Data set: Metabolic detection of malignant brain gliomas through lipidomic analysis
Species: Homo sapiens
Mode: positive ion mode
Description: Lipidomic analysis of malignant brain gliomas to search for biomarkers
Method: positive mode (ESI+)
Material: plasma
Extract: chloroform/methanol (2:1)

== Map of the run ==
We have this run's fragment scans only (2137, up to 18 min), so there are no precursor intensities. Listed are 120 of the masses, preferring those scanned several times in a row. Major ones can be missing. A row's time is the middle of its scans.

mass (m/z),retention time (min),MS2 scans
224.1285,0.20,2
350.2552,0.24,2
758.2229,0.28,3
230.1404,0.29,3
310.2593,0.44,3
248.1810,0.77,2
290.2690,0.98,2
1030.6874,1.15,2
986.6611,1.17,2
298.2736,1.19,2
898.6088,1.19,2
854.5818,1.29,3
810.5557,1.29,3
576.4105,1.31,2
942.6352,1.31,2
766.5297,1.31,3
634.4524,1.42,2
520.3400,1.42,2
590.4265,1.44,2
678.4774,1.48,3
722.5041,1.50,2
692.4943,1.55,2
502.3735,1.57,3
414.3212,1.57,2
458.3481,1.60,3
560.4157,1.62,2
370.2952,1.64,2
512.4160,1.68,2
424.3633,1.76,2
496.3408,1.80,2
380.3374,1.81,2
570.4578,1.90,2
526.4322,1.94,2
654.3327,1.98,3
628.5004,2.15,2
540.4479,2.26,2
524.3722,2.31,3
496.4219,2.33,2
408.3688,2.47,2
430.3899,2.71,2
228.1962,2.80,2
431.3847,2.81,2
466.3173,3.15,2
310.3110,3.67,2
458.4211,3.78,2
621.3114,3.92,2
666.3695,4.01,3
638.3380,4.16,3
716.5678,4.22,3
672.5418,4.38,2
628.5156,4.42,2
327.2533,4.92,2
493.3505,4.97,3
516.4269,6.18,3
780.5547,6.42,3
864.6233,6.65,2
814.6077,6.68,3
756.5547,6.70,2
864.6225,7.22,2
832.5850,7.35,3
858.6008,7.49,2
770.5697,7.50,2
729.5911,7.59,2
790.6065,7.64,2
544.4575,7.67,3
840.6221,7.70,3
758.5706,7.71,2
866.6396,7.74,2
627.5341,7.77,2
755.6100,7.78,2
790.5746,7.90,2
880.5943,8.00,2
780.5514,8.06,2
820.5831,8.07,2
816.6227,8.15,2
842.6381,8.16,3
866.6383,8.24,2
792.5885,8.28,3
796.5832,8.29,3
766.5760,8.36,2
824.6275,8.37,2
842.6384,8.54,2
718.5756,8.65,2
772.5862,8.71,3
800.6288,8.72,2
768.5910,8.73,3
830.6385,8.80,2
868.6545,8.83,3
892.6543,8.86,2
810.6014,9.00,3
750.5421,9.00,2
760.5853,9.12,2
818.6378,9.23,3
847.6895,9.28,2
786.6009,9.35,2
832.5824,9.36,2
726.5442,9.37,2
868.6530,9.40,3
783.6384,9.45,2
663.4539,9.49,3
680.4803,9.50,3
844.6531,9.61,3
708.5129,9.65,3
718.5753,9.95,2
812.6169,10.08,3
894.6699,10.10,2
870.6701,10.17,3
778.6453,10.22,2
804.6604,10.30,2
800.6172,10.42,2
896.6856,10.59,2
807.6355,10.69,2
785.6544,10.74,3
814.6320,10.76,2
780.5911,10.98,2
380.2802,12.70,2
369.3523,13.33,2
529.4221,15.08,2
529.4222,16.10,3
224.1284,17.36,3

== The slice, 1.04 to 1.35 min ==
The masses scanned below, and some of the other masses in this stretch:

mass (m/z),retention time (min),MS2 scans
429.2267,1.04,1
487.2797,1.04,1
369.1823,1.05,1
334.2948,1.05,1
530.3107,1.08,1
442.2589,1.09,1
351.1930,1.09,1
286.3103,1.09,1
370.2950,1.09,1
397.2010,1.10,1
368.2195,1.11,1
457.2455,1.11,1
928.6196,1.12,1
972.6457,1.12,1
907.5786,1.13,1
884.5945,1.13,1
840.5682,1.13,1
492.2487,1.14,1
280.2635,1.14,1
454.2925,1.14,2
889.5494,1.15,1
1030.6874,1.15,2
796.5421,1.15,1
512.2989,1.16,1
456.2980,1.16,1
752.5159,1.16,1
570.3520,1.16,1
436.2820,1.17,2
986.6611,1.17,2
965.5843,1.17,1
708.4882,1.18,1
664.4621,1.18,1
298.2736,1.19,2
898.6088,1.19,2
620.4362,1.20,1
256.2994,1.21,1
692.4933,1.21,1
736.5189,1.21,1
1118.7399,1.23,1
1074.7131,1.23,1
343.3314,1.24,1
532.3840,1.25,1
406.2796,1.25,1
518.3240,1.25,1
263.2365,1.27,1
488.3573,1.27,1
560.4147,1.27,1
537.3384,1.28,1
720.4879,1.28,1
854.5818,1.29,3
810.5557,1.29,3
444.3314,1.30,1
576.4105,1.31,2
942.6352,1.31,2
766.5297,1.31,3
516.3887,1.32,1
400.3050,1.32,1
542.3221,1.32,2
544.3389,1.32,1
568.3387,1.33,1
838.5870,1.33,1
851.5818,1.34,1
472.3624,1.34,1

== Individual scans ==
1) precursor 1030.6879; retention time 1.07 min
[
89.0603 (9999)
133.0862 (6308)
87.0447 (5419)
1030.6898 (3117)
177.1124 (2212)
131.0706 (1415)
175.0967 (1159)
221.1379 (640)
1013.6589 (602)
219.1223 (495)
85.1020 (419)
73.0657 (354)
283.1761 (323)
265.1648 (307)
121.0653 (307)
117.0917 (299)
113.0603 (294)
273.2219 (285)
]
[M+NH4]+ of C51H96O19, probably CCCCCCCCCc1ccc(OCCOCCOCCOCCOCCOCCOCCOCCOCCOCCOCCOCCOCCOCCOCCOCCOCCOCCO)cc1. (p = 0.71).
Annotated peaks: 85.1020 = C6H13+ from *CCCCCC | 87.0447 = C4H7O2+ | 89.0603 = C4H9O2+ from *CCOCCO | 131.0706 = C6H11O3+ | 133.0862 = C6H13O3+ from *CCOCCOCCO | 175.0967 = C8H15O4+ | 177.1124 = C8H17O4+ from *CCOCCOCCOCCO | 1030.6898 = C51H100NO19+ (precursor)
Candidates for C51H96O19 [M+NH4]+, with the chance of each: CCCCCCCCCc1ccc(OCCOCCOCCOCCOCCOCCOCCOCCOCCOCCOCCOCCOCCOCCOCCOCCOCCOCCO)cc1, p=71% | not listed, p=29%

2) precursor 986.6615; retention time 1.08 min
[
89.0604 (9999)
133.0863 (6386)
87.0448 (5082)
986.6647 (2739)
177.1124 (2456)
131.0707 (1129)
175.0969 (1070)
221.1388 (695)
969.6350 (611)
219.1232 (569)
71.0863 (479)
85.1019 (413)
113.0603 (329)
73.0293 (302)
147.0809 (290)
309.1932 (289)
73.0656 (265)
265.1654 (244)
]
Likely formula C49H92O18 ([M+NH4]+, ion C49H96NO18+). (p = 0.70).
Annotated peaks: 71.0863 = C5H11+ | 85.1019 = C6H13+ | 87.0448 = C4H7O2+ | 89.0604 = C4H9O2+ | 131.0707 = C6H11O3+ | 133.0863 = C6H13O3+ | 175.0969 = C8H15O4+ | 177.1124 = C8H17O4+ | 219.1232 = C10H19O5+ | 221.1388 = C10H21O5+ | 969.6350 = C49H93O18+ loss of NH3 | 986.6647 = C49H96NO18+ (precursor)
Candidates for C49H92O18 [M+NH4]+, with the chance of each: CCCCCCCCCc1ccc(OCCOCCOCCOCCOCCOCCOCCOCCOCCOCCOCCOCCOCCOCCOCCOCCOCCO)cc1, p=41% | not listed, p=59%

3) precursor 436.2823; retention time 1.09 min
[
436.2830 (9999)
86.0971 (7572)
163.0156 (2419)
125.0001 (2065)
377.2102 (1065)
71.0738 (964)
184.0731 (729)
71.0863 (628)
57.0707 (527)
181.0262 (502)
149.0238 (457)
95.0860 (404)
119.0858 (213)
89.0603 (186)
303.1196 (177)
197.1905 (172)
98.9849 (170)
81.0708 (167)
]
Ion formula probably C21H43NO6P+. Another ion of the same compound would help confirm this. (p = 0.78).
Annotated peaks: 57.0707 = C4H9+ | 71.0863 = C5H11+ | 86.0971 = C5H12N+ | 95.0860 = C7H11+ | 125.0001 = C2H6O4P+ | 149.0238 = C8H5O3+ | 163.0156 = C5H8O4P+ | 181.0262 = C5H10O5P+ | 184.0731 = C5H15NO4P+ | 377.2102 = C18H34O6P+ loss of C3H9N | 436.2830 = C21H43NO6P+ (precursor)

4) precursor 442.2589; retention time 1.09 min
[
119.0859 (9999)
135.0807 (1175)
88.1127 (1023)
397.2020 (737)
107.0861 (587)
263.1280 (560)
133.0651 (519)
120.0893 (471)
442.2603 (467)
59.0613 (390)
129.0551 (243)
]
Candidate ion formulas, none certain: C26H36NO5+ 0.86. If C26H36NO5+: assigned product ions: 397.2020 C24H29O5+, 263.1280 C15H19O4+, 135.0807 C9H11O+, 133.0651 C9H9O+, 119.0859 C9H11+, 107.0861 C8H11+, 88.1127 C5H14N+.

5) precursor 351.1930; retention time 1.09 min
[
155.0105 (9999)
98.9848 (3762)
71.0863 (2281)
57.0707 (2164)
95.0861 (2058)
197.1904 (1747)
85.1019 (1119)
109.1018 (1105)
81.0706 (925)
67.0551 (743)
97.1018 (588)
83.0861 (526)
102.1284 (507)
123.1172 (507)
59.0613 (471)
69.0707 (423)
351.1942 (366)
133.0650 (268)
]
A weak lead: LPA 13:0, C16H33O7P, [M+H-H2O]+. (p = 0.53).
Annotated peaks: 57.0707 = C4H9+ | 67.0551 = C5H7+ | 69.0707 = C5H9+ | 71.0863 = C5H11+ | 81.0706 = C6H9+ | 83.0861 = C6H11+ | 85.1019 = C6H13+ | 95.0861 = C7H11+ | 97.1018 = C7H13+ | 98.9848 = H4O4P+ | 109.1018 = C8H13+ | 123.1172 = C9H15+ | 155.0105 = C3H8O5P+ | 197.1904 = C13H25O+ | 351.1942 = C16H32O6P+ (precursor)

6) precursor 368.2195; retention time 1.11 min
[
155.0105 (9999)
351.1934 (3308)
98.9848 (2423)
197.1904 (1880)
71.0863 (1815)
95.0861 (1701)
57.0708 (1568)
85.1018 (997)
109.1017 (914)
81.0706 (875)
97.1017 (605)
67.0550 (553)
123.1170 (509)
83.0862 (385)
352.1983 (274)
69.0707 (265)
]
Precursor loses NH3 to 351.1934. Fragments with one fitting formula: 123.1170 C9H15+, 109.1017 C8H13+, 97.1017 C7H13+, 95.0861 C7H11+, 85.1018 C6H13+, 81.0706 C6H9+, 71.0863 C5H11+, 67.0550 C5H7+, 57.0708 C4H9+. Candidate ion formulas, none certain: C21H31NNaO3+ 0.15.

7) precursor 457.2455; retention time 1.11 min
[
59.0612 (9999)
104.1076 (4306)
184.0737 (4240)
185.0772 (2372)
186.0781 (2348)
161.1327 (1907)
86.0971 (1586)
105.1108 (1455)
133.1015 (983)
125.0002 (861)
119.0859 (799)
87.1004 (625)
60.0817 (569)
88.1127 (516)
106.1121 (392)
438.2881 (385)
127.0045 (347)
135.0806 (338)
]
Fragments with one fitting formula: 161.1327 C12H17+, 133.1015 C10H13+, 119.0859 C9H11+, 104.1076 C5H14NO+, 88.1127 C5H14N+, 86.0971 C5H12N+, 60.0817 C3H10N+, 59.0612 C2H7N2+. Possible markers: 104.1076 (choline).

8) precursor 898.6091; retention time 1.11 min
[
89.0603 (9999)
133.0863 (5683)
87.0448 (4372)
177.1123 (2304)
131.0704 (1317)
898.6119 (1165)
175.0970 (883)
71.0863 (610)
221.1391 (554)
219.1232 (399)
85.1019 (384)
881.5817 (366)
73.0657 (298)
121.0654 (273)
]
[M+NH4]+ of C45H84O16; a weak lead is CCCCCCCCCc1ccc(OCCOCCOCCOCCOCCOCCOCCOCCOCCOCCOCCOCCOCCOCCOCCO)cc1 or something close to it. (p = 0.52).
Annotated peaks: 71.0863 = C5H11+ | 87.0448 = C4H7O2+ | 89.0603 = C4H9O2+ | 131.0704 = C6H11O3+ | 133.0863 = C6H13O3+ | 175.0970 = C8H15O4+ | 177.1123 = C8H17O4+ | 221.1391 = C10H21O5+ | 898.6119 = C45H88NO16+ (precursor)
Candidates for C45H84O16 [M+NH4]+, with the chance of each: CCCCCCCCCc1ccc(OCCOCCOCCOCCOCCOCCOCCOCCOCCOCCOCCOCCOCCOCCOCCO)cc1, p=39% | CCC(C)CCC(CC)c1ccc(OCCOCCOCCOCCOCCOCCOCCOCCOCCOCCOCCOCCOCCOCCOCCO)cc1, p=4% | not listed, p=57%

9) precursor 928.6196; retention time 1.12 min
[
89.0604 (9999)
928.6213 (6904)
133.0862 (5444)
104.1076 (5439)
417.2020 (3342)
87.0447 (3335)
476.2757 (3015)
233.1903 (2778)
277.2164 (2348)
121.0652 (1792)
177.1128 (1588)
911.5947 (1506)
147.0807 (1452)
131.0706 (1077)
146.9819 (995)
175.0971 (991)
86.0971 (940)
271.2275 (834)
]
Ion formula probably C46H90NO17+. This scan alone may not settle the call. (p = 0.76).
Annotated peaks: 87.0447 = C4H7O2+ | 89.0604 = C4H9O2+ | 121.0652 = C8H9O+ | 131.0706 = C6H11O3+ | 133.0862 = C6H13O3+ | 147.0807 = C10H11O+ | 175.0971 = C8H15O4+ | 177.1128 = C8H17O4+ | 233.1903 = C16H25O+ | 271.2275 = C16H31O3+ | 277.2164 = C18H29O2+ | 417.2020 = C19H31NO9+• | 911.5947 = C46H87O17+ loss of NH3 | 928.6213 = C46H90NO17+ (precursor)

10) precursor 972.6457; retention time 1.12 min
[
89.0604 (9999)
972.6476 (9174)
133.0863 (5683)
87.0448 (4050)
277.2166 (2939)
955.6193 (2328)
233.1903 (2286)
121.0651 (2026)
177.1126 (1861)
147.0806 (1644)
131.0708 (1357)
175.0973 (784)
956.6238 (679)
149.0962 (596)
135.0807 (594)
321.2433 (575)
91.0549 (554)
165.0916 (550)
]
Likely formula C48H90O18 ([M+NH4]+, ion C48H94NO18+). (p = 0.70).
Annotated peaks: 87.0448 = C4H7O2+ | 89.0604 = C4H9O2+ | 91.0549 = C7H7+ | 121.0651 = C8H9O+ | 131.0708 = C6H11O3+ | 133.0863 = C6H13O3+ | 135.0807 = C9H11O+ | 147.0806 = C10H11O+ | 149.0962 = C10H13O+ | 165.0916 = C10H13O2+ | 175.0973 = C8H15O4+ | 177.1126 = C8H17O4+ | 233.1903 = C16H25O+ | 277.2166 = C18H29O2+ | 321.2433 = C20H33O3+ | 955.6193 = C48H91O18+ loss of NH3 | 972.6476 = C48H94NO18+ (precursor)
Candidates for C48H90O18 [M+NH4]+, with the chance of each: CC(C)(C)CC(C)(C)c1ccc(OCCOCCOCCOCCOCCOCCOCCOCCOCCOCCOCCOCCOCCOCCOCCOCCOCCO)cc1, p=41% | CCCCCCCCc1ccc(OCCOCCOCCOCCOCCOCCOCCOCCOCCOCCOCCOCCOCCOCCOCCOCCOCCO)cc1, p=9% | not listed, p=50%

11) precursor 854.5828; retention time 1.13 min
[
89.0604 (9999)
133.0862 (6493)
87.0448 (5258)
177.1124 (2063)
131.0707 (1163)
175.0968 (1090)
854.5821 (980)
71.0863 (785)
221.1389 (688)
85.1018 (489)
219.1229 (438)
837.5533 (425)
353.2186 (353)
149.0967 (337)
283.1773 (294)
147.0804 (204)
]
[M+NH4]+ of C43H80O15; a weak lead is CCCCCCCCCc1ccc(OCCOCCOCCOCCOCCOCCOCCOCCOCCOCCOCCOCCOCCOCCO)cc1 or something close to it. (p = 0.52).
Annotated peaks: 71.0863 = C5H11+ | 85.1018 = C6H13+ | 87.0448 = C4H7O2+ | 89.0604 = C4H9O2+ | 131.0707 = C6H11O3+ | 133.0862 = C6H13O3+ | 175.0968 = C8H15O4+ | 177.1124 = C8H17O4+ | 219.1229 = C10H19O5+ | 221.1389 = C10H21O5+ | 854.5821 = C43H84NO15+ (precursor)
Candidates for C43H80O15 [M+NH4]+, with the chance of each: CCCCCCCCCc1ccc(OCCOCCOCCOCCOCCOCCOCCOCCOCCOCCOCCOCCOCCOCCO)cc1, p=33% | CCC(C)CCC(CC)c1ccc(OCCOCCOCCOCCOCCOCCOCCOCCOCCOCCOCCOCCOCCOCCO)cc1, p=6% | CCCCCCC(C)(C)c1ccc(OCCOCCOCCOCCOCCOCCOCCOCCOCCOCCOCCOCCOCCOCCO)cc1, p=4% | not listed, p=57%

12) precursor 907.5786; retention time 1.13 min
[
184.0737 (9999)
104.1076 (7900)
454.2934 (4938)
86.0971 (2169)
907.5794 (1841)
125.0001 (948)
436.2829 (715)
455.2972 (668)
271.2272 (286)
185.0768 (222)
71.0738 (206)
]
Ion formula probably C42H89N2O14P2+. (p = 0.84).
Annotated peaks: 86.0971 = C5H12N+ | 104.1076 = C5H14NO+ | 125.0001 = C2H6O4P+ | 184.0737 = C5H15NO4P+ | 436.2829 = C21H43NO6P+ | 454.2934 = C21H45NO7P+ | 907.5794 = C42H89N2O14P2+ (precursor)

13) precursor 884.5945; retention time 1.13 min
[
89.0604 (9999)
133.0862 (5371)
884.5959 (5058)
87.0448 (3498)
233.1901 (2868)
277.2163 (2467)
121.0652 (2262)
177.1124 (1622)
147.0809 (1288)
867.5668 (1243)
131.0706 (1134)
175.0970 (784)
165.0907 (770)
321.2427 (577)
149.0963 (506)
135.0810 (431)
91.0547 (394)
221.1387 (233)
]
[M+NH4]+ of C44H82O16; best candidate, uncertain: CC(C)(C)CC(C)(C)c1ccc(OCCOCCOCCOCCOCCOCCOCCOCCOCCOCCOCCOCCOCCOCCOCCO)cc1. (p = 0.56).
Annotated peaks: 87.0448 = C4H7O2+ | 89.0604 = C4H9O2+ | 121.0652 = C8H9O+ | 131.0706 = C6H11O3+ | 133.0862 = C6H13O3+ | 135.0810 = C9H11O+ | 147.0809 = C10H11O+ | 149.0963 = C10H13O+ | 165.0907 = C10H13O2+ | 175.0970 = C8H15O4+ | 177.1124 = C8H17O4+ | 233.1901 = C16H25O+ | 277.2163 = C18H29O2+ | 321.2427 = C20H33O3+ | 867.5668 = C44H83O16+ loss of NH3 | 884.5959 = C44H86NO16+ (precursor)
Candidates for C44H82O16 [M+NH4]+, with the chance of each: CC(C)(C)CC(C)(C)c1ccc(OCCOCCOCCOCCOCCOCCOCCOCCOCCOCCOCCOCCOCCOCCOCCO)cc1, p=56% | not listed, p=44%

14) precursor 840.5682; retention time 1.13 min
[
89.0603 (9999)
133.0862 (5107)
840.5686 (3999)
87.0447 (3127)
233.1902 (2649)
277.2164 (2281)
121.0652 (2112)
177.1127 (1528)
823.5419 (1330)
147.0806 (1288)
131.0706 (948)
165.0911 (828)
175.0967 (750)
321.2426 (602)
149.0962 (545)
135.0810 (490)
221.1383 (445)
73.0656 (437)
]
Likely formula C42H78O15 ([M+NH4]+, ion C42H82NO15+). (p = 0.73).
Annotated peaks: 73.0656 = C4H9O+ | 87.0447 = C4H7O2+ | 89.0603 = C4H9O2+ | 121.0652 = C8H9O+ | 131.0706 = C6H11O3+ | 133.0862 = C6H13O3+ | 135.0810 = C9H11O+ | 147.0806 = C10H11O+ | 149.0962 = C10H13O+ | 165.0911 = C10H13O2+ | 175.0967 = C8H15O4+ | 177.1127 = C8H17O4+ | 221.1383 = C10H21O5+ | 233.1902 = C16H25O+ | 277.2164 = C18H29O2+ | 321.2426 = C20H33O3+ | 823.5419 = C42H79O15+ loss of NH3 | 840.5686 = C42H82NO15+ (precursor)

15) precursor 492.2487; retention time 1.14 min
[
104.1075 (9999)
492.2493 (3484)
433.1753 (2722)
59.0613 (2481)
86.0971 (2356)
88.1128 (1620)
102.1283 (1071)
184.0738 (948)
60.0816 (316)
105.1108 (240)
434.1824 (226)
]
Likely the lipid LPC 13:0 (C21H44NO7P, [M+K]+). (p = 0.75).
Annotated peaks: 86.0971 = C5H12N+ | 88.1128 = C5H14N+ | 102.1283 = C6H16N+ | 104.1075 = C5H14NO+ | 433.1753 = C18H35KO7P+ loss of C3H9N | 492.2493 = C21H44KNO7P+ (precursor)

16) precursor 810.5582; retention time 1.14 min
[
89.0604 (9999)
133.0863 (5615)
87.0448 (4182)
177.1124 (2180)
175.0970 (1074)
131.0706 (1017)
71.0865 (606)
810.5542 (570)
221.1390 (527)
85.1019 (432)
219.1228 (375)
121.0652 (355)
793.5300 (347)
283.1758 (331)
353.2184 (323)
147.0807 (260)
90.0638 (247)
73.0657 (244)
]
[M+NH4]+ of C41H76O14; a weak lead is CCCCCCCCCc1ccc(OCCOCCOCCOCCOCCOCCOCCOCCOCCOCCOCCOCCOCCO)cc1 or something close to it. (p = 0.52).
Annotated peaks: 71.0865 = C5H11+ | 85.1019 = C6H13+ | 87.0448 = C4H7O2+ | 89.0604 = C4H9O2+ | 131.0706 = C6H11O3+ | 133.0863 = C6H13O3+ | 175.0970 = C8H15O4+ | 177.1124 = C8H17O4+ | 221.1390 = C10H21O5+ | 810.5542 = C41H80NO14+ (precursor)
Candidates for C41H76O14 [M+NH4]+, with the chance of each: CCCCCCCCCc1ccc(OCCOCCOCCOCCOCCOCCOCCOCCOCCOCCOCCOCCOCCO)cc1, p=23% | CCCCCCC(C)(C)c1ccc(OCCOCCOCCOCCOCCOCCOCCOCCOCCOCCOCCOCCOCCO)cc1, p=5% | CCC(C)CCC(CC)c1ccc(OCCOCCOCCOCCOCCOCCOCCOCCOCCOCCOCCOCCOCCO)cc1, p=5% | CCCCCC(C)(CC)c1ccc(OCCOCCOCCOCCOCCOCCOCCOCCOCCOCCOCCOCCOCCO)cc1, p=3% | not listed, p=64%

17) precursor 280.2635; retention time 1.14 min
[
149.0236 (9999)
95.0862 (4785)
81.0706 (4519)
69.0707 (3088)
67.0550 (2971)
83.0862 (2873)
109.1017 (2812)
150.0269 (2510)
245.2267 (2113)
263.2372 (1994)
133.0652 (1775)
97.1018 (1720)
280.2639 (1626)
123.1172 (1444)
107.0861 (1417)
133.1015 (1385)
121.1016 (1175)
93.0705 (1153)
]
Ion formula C18H34NO+; adduct and structure open. (p = 0.96).
Annotated peaks: 67.0550 = C5H7+ | 69.0707 = C5H9+ | 81.0706 = C6H9+ | 83.0862 = C6H11+ | 93.0705 = C7H9+ | 95.0862 = C7H11+ | 97.1018 = C7H13+ | 107.0861 = C8H11+ | 109.1017 = C8H13+ | 121.1016 = C9H13+ | 123.1172 = C9H15+ | 133.1015 = C10H13+ | 245.2267 = C18H29+ loss of H2O + NH3 | 263.2372 = C18H31O+ loss of NH3 | 280.2639 = C18H34NO+ (precursor)

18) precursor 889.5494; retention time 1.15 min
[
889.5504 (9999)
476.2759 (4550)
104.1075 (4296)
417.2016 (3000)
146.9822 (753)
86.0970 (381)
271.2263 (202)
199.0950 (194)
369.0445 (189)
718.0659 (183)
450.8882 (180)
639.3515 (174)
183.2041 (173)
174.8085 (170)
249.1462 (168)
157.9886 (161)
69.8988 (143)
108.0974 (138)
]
Appears at about the same time as scan 13, and the two masses fit one molecule, C44H82O16, as [M+NH4]+ there and [M+Na]+ here. The ion is then C44H82NaO16+.

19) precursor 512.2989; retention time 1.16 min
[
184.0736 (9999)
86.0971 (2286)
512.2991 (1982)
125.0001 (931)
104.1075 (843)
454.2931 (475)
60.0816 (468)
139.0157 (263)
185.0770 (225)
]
A weak lead: PC 15:0;O, C23H46NO9P, [M+H]+. (p = 0.68).
Annotated peaks: 60.0816 = C3H10N+ | 86.0971 = C5H12N+ | 104.1075 = C5H14NO+ | 125.0001 = C2H6O4P+ | 184.0736 = C5H15NO4P+ | 454.2931 = C21H45NO7P+ loss of C2H2O2 | 512.2991 = C23H47NO9P+ (precursor)

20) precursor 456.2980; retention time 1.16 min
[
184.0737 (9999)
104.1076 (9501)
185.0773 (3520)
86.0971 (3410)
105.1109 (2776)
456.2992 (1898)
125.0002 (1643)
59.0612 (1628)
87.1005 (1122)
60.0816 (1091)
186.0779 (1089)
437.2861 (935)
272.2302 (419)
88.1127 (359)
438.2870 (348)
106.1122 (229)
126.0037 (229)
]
Fragments with one fitting formula: 104.1076 C5H14NO+, 86.0971 C5H12N+, 60.0816 C3H10N+, 59.0612 C2H7N2+. Possible markers: 104.1076 (choline).

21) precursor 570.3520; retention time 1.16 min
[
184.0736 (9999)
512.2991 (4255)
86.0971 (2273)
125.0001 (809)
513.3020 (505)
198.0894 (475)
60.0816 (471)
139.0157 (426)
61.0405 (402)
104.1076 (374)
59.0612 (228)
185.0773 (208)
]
Fragments with one fitting formula: 86.0971 C5H12N+. Candidate ion formulas, none certain: C30H49N3NaO6+ 0.26.

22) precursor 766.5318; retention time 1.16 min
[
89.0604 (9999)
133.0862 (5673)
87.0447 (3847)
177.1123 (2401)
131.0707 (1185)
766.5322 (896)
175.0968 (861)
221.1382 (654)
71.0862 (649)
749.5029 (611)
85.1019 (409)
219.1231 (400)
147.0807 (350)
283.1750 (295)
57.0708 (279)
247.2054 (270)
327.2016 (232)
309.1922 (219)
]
[M+NH4]+ of C39H72O13; best candidate, uncertain: CCCCCCCCCc1ccc(OCCOCCOCCOCCOCCOCCOCCOCCOCCOCCOCCOCCO)cc1. (p = 0.54).
Annotated peaks: 71.0862 = C5H11+ | 85.1019 = C6H13+ | 87.0447 = C4H7O2+ | 89.0604 = C4H9O2+ | 131.0707 = C6H11O3+ | 133.0862 = C6H13O3+ | 175.0968 = C8H15O4+ | 177.1123 = C8H17O4+ | 221.1382 = C10H21O5+ | 766.5322 = C39H76NO13+ (precursor)
Candidates for C39H72O13 [M+NH4]+, with the chance of each: CCCCCCCCCc1ccc(OCCOCCOCCOCCOCCOCCOCCOCCOCCOCCOCCOCCO)cc1, p=54% | not listed, p=46%

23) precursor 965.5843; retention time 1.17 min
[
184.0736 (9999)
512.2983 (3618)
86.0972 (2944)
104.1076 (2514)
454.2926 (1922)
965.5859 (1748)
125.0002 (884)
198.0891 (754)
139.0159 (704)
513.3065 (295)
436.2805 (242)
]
Fragments with one fitting formula: 104.1076 C5H14NO+, 86.0972 C5H12N+. Possible markers: 104.1076 (choline).

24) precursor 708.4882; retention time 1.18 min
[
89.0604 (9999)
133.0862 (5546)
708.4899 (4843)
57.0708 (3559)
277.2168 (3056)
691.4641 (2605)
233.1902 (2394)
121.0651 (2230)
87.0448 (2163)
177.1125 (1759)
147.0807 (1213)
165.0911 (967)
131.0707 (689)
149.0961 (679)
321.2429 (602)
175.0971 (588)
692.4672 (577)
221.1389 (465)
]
[M+NH4]+ of C36H66O12; best candidate, uncertain: Octoxynol-11, CC(C)(C)CC(C)(C)c1ccc(OCCOCCOCCOCCOCCOCCOCCOCCOCCOCCOCCO)cc1. (p = 0.64).
Annotated peaks: 57.0708 = C4H9+ | 87.0448 = C4H7O2+ | 89.0604 = C4H9O2+ | 121.0651 = C8H9O+ | 131.0707 = C6H11O3+ | 133.0862 = C6H13O3+ | 147.0807 = C10H11O+ | 149.0961 = C10H13O+ | 165.0911 = C10H13O2+ | 175.0971 = C8H15O4+ | 177.1125 = C8H17O4+ | 221.1389 = C10H21O5+ | 233.1902 = C16H25O+ | 277.2168 = C18H29O2+ | 321.2429 = C20H33O3+ | 691.4641 = C36H67O12+ loss of NH3 | 708.4899 = C36H70NO12+ (precursor)
Candidates for C36H66O12 [M+NH4]+, with the chance of each: Octoxynol-11, CC(C)(C)CC(C)(C)c1ccc(OCCOCCOCCOCCOCCOCCOCCOCCOCCOCCOCCO)cc1, p=64% | CCCCCCCCc1ccc(OCCOCCOCCOCCOCCOCCOCCOCCOCCOCCOCCO)cc1, p=3% | not listed, p=33%

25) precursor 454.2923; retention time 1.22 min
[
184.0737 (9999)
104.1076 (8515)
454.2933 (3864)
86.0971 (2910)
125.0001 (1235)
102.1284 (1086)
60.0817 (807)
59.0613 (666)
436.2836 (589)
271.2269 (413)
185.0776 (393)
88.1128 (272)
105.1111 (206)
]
Elutes with scan 15, and the two masses fit one molecule, C21H44NO7P, as [M+K]+ there and [M+H]+ here. lysophosphatidylcholine; LPC 13:0; C21H44NO7P; [M+H]+.
Annotated peaks: 60.0817 = C3H10N+ | 86.0971 = C5H12N+ | 102.1284 = C6H16N+ | 104.1076 = C5H14NO+ | 125.0001 = C2H6O4P+ | 184.0737 = C5H15NO4P+ | 271.2269 = C16H31O3+ | 436.2836 = C21H43NO6P+ loss of H2O | 454.2933 = C21H45NO7P+ (precursor)

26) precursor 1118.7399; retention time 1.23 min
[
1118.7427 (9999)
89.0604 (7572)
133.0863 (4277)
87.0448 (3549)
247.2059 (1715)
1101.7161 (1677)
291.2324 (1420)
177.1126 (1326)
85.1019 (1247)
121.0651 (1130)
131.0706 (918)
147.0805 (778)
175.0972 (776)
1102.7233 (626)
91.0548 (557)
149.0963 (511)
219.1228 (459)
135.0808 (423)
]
Precursor loses NH3 to 1101.7161. Fragments with one fitting formula: 91.0548 C7H7+, 89.0604 C4H9O2+, 87.0448 C4H7O2+, 85.1019 C6H13+. Possible markers: 89.0604 (polyethylene glycol unit).

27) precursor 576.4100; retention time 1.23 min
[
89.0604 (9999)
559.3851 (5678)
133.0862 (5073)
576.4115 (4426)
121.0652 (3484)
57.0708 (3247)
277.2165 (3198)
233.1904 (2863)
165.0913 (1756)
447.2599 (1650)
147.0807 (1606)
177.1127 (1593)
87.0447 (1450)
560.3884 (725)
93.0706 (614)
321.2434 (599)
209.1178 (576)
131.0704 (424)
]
[M+NH4]+ of C30H54O9; best candidate, uncertain: Anapoe-X-114, CC(C)(C)CC(C)(C)c1ccc(OCCOCCOCCOCCOCCOCCOCCOCCO)cc1. (p = 0.54).
Annotated peaks: 57.0708 = C4H9+ | 87.0447 = C4H7O2+ | 89.0604 = C4H9O2+ | 93.0706 = C7H9+ | 121.0652 = C8H9O+ | 131.0704 = C6H11O3+ | 133.0862 = C6H13O3+ | 147.0807 = C10H11O+ | 165.0913 = C10H13O2+ | 177.1127 = C8H17O4+ | 209.1178 = C12H17O3+ | 233.1904 = C16H25O+ | 277.2165 = C18H29O2+ | 447.2599 = C22H39O9+ | 559.3851 = C30H55O9+ loss of NH3 | 576.4115 = C30H58NO9+ (precursor)
Candidates for C30H54O9 [M+NH4]+, with the chance of each: Anapoe-X-114, CC(C)(C)CC(C)(C)c1ccc(OCCOCCOCCOCCOCCOCCOCCOCCO)cc1, p=54% | CCCCCCCCc1ccc(OCCOCCOCCOCCOCCOCCOCCOCCO)cc1, p=11% | not listed, p=35%

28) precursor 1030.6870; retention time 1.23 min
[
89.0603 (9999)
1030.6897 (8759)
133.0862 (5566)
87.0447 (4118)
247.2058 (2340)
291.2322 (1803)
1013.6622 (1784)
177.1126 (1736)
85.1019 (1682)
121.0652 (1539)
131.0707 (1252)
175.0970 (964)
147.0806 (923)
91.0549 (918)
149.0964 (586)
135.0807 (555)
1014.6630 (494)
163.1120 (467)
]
[M+NH4]+ of C51H96O19, probably CCCCCCCCCc1ccc(OCCOCCOCCOCCOCCOCCOCCOCCOCCOCCOCCOCCOCCOCCOCCOCCOCCOCCO)cc1. (p = 0.74).
Annotated peaks: 85.1019 = C6H13+ from *CCCCCC | 87.0447 = C4H7O2+ | 89.0603 = C4H9O2+ from *CCOCCO | 91.0549 = C7H7+ benzyl/tropylium | 121.0652 = C8H9O+ | 131.0707 = C6H11O3+ | 133.0862 = C6H13O3+ from *CCOCCOCCO | 135.0807 = C9H11O+ | 147.0806 = C10H11O+ | 149.0964 = C10H13O+ | 163.1120 = C11H15O+ | 175.0970 = C8H15O4+ | 177.1126 = C8H17O4+ from *CCOCCOCCOCCO | 247.2058 = C17H27O+ from *CCOc1ccc(CCCCCCCCC)cc1 | 291.2322 = C19H31O2+ from *CCOCCOc1ccc(CCCCCCCCC)cc1 | 1013.6622 = C51H97O19+ loss of NH3 | 1030.6897 = C51H100NO19+ (precursor)
Candidates for C51H96O19 [M+NH4]+, with the chance of each: CCCCCCCCCc1ccc(OCCOCCOCCOCCOCCOCCOCCOCCOCCOCCOCCOCCOCCOCCOCCOCCOCCOCCO)cc1, p=74% | not listed, p=26%

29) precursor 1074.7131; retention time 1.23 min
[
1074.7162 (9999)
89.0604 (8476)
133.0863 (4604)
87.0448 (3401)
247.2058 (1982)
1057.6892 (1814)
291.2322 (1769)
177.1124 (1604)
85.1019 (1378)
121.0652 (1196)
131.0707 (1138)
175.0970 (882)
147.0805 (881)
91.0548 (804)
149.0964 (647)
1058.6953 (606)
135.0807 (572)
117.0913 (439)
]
Precursor loses NH3 to 1057.6892. Fragments with one fitting formula: 121.0652 C8H9O+, 91.0548 C7H7+, 89.0604 C4H9O2+, 87.0448 C4H7O2+, 85.1019 C6H13+. Possible markers: 89.0604 (polyethylene glycol unit).

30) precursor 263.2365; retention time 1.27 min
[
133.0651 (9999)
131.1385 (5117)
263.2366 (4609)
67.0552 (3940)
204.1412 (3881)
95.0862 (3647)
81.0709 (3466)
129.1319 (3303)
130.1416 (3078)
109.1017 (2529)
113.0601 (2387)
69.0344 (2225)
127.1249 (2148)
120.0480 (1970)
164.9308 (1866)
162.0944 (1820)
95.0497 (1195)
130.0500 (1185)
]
Ion formula C18H31O+; adduct and structure open.

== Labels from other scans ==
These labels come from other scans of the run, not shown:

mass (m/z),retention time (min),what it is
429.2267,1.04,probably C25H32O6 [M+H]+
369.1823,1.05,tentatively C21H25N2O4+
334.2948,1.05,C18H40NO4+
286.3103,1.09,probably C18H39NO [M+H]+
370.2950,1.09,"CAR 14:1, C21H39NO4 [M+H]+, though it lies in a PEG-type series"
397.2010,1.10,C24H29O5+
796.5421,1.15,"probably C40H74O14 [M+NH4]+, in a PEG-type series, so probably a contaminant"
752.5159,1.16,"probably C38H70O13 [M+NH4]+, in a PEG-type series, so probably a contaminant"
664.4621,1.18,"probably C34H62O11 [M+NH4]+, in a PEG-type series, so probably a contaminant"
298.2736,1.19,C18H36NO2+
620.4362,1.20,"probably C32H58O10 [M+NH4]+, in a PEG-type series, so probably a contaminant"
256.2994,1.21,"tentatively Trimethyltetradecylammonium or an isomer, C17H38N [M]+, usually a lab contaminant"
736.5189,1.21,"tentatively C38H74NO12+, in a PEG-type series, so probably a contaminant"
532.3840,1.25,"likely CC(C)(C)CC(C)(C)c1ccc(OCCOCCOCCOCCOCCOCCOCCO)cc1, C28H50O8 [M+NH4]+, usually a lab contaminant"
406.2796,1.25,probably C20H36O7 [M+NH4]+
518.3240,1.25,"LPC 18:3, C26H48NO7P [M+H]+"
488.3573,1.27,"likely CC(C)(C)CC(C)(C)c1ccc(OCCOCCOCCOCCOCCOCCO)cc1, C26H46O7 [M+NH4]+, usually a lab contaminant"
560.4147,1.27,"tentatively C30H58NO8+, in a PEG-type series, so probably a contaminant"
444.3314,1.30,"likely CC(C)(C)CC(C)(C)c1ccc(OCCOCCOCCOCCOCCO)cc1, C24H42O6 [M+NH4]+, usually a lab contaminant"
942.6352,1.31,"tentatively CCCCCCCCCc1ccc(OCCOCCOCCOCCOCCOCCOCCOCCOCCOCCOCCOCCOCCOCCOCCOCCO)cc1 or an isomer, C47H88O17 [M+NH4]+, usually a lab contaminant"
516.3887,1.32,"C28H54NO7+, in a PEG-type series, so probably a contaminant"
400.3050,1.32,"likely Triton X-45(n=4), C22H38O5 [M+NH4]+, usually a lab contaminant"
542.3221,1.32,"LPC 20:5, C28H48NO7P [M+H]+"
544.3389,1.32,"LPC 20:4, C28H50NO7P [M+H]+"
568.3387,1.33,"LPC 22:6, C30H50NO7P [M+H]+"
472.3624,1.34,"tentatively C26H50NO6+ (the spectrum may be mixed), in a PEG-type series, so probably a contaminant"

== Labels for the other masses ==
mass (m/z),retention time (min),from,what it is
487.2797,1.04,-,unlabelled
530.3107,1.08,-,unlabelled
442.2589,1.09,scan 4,unlabelled
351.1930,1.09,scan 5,"tentatively LPA 13:0, C16H33O7P [M+H-H2O]+"
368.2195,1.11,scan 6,unlabelled
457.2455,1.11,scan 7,unlabelled
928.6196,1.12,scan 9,"tentatively C46H90NO17+, in a PEG-type series, so probably a contaminant"
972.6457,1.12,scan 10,"probably C48H90O18 [M+NH4]+, in a PEG-type series, so probably a contaminant"
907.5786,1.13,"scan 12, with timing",probably [2M+H]+ of the molecule that gives 454.2925 (LPC 13:0)
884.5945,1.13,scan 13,"tentatively CC(C)(C)CC(C)(C)c1ccc(OCCOCCOCCOCCOCCOCCOCCOCCOCCOCCOCCOCCOCCOCCOCCO)cc1, C44H82O16 [M+NH4]+, usually a lab contaminant"
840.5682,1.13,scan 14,"probably C42H78O15 [M+NH4]+, in a PEG-type series, so probably a contaminant"
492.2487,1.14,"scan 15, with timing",probably [M+K]+ of the molecule that gives 454.2925 (LPC 13:0)
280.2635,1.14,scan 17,C18H34NO+
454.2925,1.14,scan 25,"LPC 13:0, C21H44NO7P [M+H]+"
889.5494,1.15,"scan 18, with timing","probably [M+Na]+ of the molecule that gives 884.5945 (C44H82O16), usually a lab contaminant"
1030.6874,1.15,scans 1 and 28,"likely CCCCCCCCCc1ccc(OCCOCCOCCOCCOCCOCCOCCOCCOCCOCCOCCOCCOCCOCCOCCOCCOCCOCCO)cc1, C51H96O19 [M+NH4]+, usually a lab contaminant"
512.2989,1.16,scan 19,"tentatively PC 15:0;O, C23H46NO9P [M+H]+"
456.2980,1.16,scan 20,unlabelled
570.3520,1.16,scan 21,unlabelled
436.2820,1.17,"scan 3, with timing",probably [M+H-H2O]+ of the molecule that gives 454.2925 (LPC 13:0)
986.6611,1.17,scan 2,"probably C49H92O18 [M+NH4]+, in a PEG-type series, so probably a contaminant"
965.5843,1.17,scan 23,unlabelled
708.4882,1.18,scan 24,"tentatively Octoxynol-11, C36H66O12 [M+NH4]+, usually a lab contaminant"
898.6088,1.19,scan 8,"tentatively CCCCCCCCCc1ccc(OCCOCCOCCOCCOCCOCCOCCOCCOCCOCCOCCOCCOCCOCCOCCO)cc1 or an isomer, C45H84O16 [M+NH4]+, usually a lab contaminant"
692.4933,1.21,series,"probably an ethoxylated polymer, one of a series with steps of C2H4O"
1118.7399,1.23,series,"probably an ethoxylated polymer, one of a series with steps of C2H4O"
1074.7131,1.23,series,"probably an ethoxylated polymer, one of a series with steps of C2H4O"
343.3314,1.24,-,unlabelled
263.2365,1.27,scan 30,probably C18H31O+
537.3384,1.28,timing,"probably [M+Na]+ of the molecule that gives 532.3840 (C28H50O8), usually a lab contaminant"
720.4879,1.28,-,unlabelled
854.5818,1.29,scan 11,"tentatively CCCCCCCCCc1ccc(OCCOCCOCCOCCOCCOCCOCCOCCOCCOCCOCCOCCOCCOCCO)cc1 or an isomer, C43H80O15 [M+NH4]+, usually a lab contaminant"
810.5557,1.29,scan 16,"tentatively CCCCCCCCCc1ccc(OCCOCCOCCOCCOCCOCCOCCOCCOCCOCCOCCOCCOCCO)cc1 or an isomer, C41H76O14 [M+NH4]+, usually a lab contaminant"
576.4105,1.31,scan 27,"tentatively Anapoe-X-114, C30H54O9 [M+NH4]+, usually a lab contaminant"
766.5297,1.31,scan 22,"tentatively CCCCCCCCCc1ccc(OCCOCCOCCOCCOCCOCCOCCOCCOCCOCCOCCOCCO)cc1, C39H72O13 [M+NH4]+, usually a lab contaminant"
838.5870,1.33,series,"probably an ethoxylated polymer, one of a series with steps of C2H4O"
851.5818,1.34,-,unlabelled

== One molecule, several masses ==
- At 1.13 min, 2 masses probably come from one molecule, tentatively CC(C)(C)CC(C)(C)c1ccc(OCCOCCOCCOCCOCCOCCOCCOCCOCCOCCOCCOCCOCCOCCOCCO)cc1 (C44H82O16), usually a lab contaminant: 884.5945 [M+NH4]+ and 889.5494 [M+Na]+.
- At 1.14 min, 4 masses probably come from one molecule, LPC 13:0 (C21H44NO7P): 454.2925 [M+H]+, 492.2487 [M+K]+, 436.2820 [M+H-H2O]+ and 907.5786 [2M+H]+.
- At 1.25 min, 2 masses probably come from one molecule, likely CC(C)(C)CC(C)(C)c1ccc(OCCOCCOCCOCCOCCOCCOCCO)cc1 (C28H50O8), usually a lab contaminant: 532.3840 [M+NH4]+ and 537.3384 [M+Na]+.